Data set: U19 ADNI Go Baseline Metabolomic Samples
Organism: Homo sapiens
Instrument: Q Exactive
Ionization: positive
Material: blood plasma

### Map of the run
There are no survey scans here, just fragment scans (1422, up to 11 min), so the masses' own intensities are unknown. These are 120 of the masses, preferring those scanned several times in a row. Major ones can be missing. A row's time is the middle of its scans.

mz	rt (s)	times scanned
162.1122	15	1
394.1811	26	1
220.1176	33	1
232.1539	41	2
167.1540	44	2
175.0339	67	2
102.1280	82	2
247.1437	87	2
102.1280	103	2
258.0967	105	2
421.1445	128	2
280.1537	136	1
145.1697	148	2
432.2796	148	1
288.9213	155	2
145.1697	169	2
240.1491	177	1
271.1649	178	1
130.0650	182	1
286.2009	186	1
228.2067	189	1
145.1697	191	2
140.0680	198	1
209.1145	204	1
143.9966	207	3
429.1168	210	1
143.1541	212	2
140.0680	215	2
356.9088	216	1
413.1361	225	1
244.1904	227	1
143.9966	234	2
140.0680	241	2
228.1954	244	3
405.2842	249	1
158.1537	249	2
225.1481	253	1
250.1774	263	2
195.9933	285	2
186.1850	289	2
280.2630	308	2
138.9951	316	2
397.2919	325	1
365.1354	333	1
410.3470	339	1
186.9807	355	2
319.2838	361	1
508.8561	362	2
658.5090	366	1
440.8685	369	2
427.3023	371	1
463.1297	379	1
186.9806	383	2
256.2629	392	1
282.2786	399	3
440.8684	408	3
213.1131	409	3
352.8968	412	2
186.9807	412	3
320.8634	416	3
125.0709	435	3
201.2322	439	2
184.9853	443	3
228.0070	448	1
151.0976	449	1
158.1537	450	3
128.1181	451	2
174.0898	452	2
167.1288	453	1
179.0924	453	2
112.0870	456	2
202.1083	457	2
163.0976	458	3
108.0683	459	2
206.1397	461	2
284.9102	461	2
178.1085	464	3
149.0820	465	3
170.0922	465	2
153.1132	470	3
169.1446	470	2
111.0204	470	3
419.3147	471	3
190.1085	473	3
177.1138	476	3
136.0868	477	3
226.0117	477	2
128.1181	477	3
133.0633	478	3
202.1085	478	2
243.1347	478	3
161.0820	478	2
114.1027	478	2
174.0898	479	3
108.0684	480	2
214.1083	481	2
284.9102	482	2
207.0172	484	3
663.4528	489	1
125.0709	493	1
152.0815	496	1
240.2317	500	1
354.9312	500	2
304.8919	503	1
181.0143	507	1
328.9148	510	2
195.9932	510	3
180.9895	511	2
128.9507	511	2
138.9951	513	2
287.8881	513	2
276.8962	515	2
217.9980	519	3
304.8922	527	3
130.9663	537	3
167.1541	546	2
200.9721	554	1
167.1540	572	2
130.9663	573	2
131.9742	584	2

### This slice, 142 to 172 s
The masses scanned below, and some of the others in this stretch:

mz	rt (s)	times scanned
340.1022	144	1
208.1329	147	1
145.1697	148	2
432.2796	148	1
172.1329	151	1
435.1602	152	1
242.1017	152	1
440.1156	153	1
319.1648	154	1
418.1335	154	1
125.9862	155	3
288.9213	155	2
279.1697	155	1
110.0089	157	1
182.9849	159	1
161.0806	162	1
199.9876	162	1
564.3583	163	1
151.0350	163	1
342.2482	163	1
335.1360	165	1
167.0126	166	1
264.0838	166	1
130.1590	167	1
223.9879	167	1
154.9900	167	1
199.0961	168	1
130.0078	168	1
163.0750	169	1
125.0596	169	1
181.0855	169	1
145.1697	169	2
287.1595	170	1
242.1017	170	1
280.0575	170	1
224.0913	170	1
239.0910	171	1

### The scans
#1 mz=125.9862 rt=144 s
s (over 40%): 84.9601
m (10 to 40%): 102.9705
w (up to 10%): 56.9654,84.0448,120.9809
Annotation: Reads as calcium adduct ion (CaC3H4NO2+).

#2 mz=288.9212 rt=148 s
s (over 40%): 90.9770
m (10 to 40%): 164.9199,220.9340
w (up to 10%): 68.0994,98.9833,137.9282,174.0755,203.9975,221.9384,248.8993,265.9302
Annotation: Likely inorganic or metal-containing ion.

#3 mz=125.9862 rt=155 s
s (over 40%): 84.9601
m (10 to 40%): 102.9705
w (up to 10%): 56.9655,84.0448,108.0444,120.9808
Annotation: Reads as calcium adduct ion (CaC3H4NO2+).

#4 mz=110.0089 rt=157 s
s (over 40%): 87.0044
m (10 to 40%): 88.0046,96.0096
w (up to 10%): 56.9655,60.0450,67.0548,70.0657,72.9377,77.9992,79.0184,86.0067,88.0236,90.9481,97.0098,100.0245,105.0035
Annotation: Reads as magnesium adduct ion (MgC3H4NO2+).

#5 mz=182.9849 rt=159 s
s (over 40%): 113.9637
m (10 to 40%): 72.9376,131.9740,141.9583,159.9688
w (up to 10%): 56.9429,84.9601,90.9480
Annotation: Likely inorganic or metal-containing ion.

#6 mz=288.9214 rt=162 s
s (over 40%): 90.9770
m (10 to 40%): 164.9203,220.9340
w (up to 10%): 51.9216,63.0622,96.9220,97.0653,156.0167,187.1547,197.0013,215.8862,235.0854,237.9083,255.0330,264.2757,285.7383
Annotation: Likely inorganic or metal-containing ion. This scan alone may not settle the call.

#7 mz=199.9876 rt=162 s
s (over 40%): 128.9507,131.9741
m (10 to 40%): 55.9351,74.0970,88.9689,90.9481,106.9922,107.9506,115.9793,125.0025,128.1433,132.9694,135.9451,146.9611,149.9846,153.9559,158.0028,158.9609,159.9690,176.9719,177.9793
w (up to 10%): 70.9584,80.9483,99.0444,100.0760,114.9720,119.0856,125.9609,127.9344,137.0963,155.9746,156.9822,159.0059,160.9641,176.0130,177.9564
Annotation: Likely inorganic or metal-containing ion.

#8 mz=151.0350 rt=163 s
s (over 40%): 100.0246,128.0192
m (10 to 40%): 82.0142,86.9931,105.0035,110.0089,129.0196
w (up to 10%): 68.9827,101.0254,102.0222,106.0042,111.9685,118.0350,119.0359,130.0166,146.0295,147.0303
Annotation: Reads as magnesium adduct ion (MgC5H7N2O2+).

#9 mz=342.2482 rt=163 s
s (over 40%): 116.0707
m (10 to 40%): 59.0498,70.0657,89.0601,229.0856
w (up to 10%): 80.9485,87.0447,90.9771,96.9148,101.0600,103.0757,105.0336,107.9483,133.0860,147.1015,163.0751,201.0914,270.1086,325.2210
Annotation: Ion formula C15H36NO7+; adduct and structure open. Likely class: Organooxygen compounds. This scan alone may not settle the call.
Fragment ions:
  59.0498 = C3H7O+
  87.0447 = C4H7O2+
  89.0601 = C4H9O2+
  103.0757 = C5H11O2+
  133.0860 = C6H13O3+
  147.1015 = C7H15O3+

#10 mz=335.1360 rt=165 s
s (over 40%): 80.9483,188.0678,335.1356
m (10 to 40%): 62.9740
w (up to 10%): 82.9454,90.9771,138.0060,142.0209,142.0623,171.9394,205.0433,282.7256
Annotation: [M+Na]+ of C18H20N2O3: Phe-Phe, NC(Cc1ccccc1)C(=O)NC(Cc1ccccc1)C(=O)O, or an isomer much like it.

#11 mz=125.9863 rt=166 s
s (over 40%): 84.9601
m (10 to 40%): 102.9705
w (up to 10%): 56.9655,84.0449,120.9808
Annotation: Reads as calcium adduct ion (CaC3H4NO2+).

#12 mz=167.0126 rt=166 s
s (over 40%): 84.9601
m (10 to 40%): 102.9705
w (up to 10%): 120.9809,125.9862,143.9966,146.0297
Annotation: Likely inorganic or metal-containing ion.

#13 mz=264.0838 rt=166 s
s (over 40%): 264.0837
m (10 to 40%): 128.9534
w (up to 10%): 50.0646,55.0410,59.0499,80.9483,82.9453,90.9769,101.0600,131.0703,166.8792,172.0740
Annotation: Ion formula C11H15NNaO5+; adduct and structure open. This ion alone may not settle the call.

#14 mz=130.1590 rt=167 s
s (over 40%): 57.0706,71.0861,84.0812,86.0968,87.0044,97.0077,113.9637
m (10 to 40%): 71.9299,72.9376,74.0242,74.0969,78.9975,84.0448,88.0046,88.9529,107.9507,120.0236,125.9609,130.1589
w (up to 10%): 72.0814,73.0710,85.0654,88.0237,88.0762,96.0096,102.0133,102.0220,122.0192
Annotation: Ion formula C8H20N+; adduct and structure open. Some main peaks are unassigned, so the spectrum may be mixed.

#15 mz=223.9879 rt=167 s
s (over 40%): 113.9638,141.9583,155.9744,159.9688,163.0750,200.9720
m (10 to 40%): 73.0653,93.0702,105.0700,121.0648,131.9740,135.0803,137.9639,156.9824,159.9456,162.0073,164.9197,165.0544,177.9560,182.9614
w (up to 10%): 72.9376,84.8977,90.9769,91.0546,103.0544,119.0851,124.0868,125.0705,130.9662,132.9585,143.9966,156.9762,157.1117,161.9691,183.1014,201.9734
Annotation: Likely inorganic or metal-containing ion.

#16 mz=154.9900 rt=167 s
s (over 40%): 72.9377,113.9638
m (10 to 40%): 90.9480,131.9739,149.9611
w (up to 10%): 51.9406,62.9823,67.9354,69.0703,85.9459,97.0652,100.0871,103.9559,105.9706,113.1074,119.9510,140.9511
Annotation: Likely inorganic or metal-containing ion.

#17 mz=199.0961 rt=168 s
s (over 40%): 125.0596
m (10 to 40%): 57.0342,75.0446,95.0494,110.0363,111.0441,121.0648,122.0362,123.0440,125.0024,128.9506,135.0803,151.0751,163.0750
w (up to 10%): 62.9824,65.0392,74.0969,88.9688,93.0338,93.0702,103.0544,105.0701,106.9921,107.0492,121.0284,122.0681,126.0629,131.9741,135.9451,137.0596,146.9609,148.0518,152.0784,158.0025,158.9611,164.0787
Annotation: C10H14O4, [M+H]+: Guaifenesin or an isomer (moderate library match). COc1ccccc1OCC(O)CO.
Fragment ions:
  57.0342 = C3H5O+
  65.0392 = C5H5+
  75.0446 = C3H7O2+
  93.0338 = C6H5O+
  93.0702 = C7H9+
  95.0494 = C6H7O+
  103.0544 = C8H7+
  105.0701 = C8H9+ loss of C2H6O4
  107.0492 = C7H7O+ loss of C3H8O3
  110.0363 = C6H6O2+•
  111.0441 = C6H7O2+ loss of C4H8O2
  121.0284 = C7H5O2+
  121.0648 = C8H9O+ loss of C2H6O3
  122.0362 = C7H6O2+•
  123.0440 = C7H7O2+ loss of C3H8O2
  125.0596 = C7H9O2+ loss of C3H6O2
  135.0803 = C9H11O+ loss of CH2O2 + H2O
  137.0596 = C8H9O2+ loss of C2H6O2
  151.0751 = C9H11O2+ loss of CH4O2
  163.0750 = C10H11O2+ loss of 2 H2O

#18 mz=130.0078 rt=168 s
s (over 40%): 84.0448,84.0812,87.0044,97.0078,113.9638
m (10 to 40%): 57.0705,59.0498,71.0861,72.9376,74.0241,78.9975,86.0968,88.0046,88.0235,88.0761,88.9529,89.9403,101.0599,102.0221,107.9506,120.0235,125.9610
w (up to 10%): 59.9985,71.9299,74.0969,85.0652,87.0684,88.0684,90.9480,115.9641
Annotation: Not annotated.

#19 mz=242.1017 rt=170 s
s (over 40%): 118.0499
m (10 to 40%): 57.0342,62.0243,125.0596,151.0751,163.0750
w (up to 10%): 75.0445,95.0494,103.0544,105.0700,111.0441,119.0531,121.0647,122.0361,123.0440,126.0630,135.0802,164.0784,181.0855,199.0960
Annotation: Level 2: methocarbamol | C11H15NO5 | [M+H]+ | COc1ccccc1OCC(O)COC(N)=O No standard was run, so an isomer is possible. Belongs to Benzenoids > Phenol ethers.
Fragment ions:
  57.0342 = C3H5O+
  62.0243 = CH4NO2+
  75.0445 = C3H7O2+
  95.0494 = C6H7O+
  103.0544 = C8H7+
  105.0700 = C8H9+
  111.0441 = C6H7O2+
  118.0499 = C4H8NO3+
  121.0647 = C8H9O+
  123.0440 = C7H7O2+
  125.0596 = C7H9O2+
  135.0802 = C9H11O+
  151.0751 = C9H11O2+ loss of C2H5NO3
  163.0750 = C10H11O2+ loss of CH5NO3
  181.0855 = C10H13O3+ loss of CH3NO2
  199.0960 = C10H15O4+ loss of HNCO

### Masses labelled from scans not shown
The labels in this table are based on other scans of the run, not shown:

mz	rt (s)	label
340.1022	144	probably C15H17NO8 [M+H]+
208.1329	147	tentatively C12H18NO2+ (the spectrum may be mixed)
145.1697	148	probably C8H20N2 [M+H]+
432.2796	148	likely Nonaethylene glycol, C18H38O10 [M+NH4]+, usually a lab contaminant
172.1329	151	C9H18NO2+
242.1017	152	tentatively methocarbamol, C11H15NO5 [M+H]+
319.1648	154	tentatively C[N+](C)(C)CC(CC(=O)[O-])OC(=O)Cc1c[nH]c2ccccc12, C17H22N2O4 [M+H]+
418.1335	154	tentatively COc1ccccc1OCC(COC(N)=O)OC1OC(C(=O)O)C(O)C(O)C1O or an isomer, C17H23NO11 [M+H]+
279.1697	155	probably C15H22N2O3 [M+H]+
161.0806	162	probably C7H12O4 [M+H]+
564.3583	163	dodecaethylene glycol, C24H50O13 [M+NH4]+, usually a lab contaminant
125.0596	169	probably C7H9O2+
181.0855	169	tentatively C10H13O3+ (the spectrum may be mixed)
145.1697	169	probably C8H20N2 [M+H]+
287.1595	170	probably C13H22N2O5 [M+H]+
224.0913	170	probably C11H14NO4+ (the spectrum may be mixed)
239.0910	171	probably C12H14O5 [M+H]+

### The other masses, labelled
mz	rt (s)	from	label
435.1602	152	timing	probably [M+NH4]+ of the molecule that gives 418.1335 (C17H23NO11)
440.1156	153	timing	probably [M+Na]+ of the molecule that gives 418.1335 (C17H23NO11)
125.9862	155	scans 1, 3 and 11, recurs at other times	probably a calcium adduct ion (perhaps background, or a peak's tail)
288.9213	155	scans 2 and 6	probably an inorganic or metal-containing ion
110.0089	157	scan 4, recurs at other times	probably a magnesium adduct ion (perhaps background, or a peak's tail)
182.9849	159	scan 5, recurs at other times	probably an inorganic or metal-containing ion (perhaps background, or a peak's tail)
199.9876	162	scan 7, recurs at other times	probably an inorganic or metal-containing ion (perhaps background, or a peak's tail)
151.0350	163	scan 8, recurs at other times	probably a magnesium adduct ion (perhaps background, or a peak's tail)
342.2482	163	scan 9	probably C15H36NO7+
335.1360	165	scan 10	likely Phe-Phe or an isomer, C18H20N2O3 [M+Na]+
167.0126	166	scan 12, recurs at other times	probably an inorganic or metal-containing ion (perhaps background, or a peak's tail)
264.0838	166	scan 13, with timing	probably [M+Na]+ of the molecule that gives 242.1017 (putatively methocarbamol)
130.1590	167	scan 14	probably C8H20N+ (the spectrum may be mixed)
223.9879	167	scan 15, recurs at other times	probably an inorganic or metal-containing ion (perhaps background, or a peak's tail)
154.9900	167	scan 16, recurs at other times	probably an inorganic or metal-containing ion (perhaps background, or a peak's tail)
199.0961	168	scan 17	tentatively Guaifenesin or an isomer, C10H14O4 [M+H]+
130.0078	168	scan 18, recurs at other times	unassigned (perhaps background, or a peak's tail)
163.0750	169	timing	probably [M+H-2H2O]+ of the molecule that gives 199.0961 (tentatively Guaifenesin or an isomer)
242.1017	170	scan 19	putatively methocarbamol, C11H15NO5 [M+H]+
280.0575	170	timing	probably [M+K]+ of the molecule that gives 242.1017 (putatively methocarbamol)

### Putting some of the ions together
- At 154 s, 3 masses probably come from one molecule, tentatively COc1ccccc1OCC(COC(N)=O)OC1OC(C(=O)O)C(O)C(O)C1O or an isomer (C17H23NO11): 418.1335 [M+H]+, 440.1156 [M+Na]+ and 435.1602 [M+NH4]+.
- At 168 s, 2 masses probably come from one molecule, tentatively Guaifenesin or an isomer (C10H14O4): 199.0961 [M+H]+ and 163.0750 [M+H-2H2O]+.
- At 170 s, 3 masses probably come from one molecule, putatively methocarbamol (C11H15NO5): 242.1017 [M+H]+, 264.0838 [M+Na]+ and 280.0575 [M+K]+.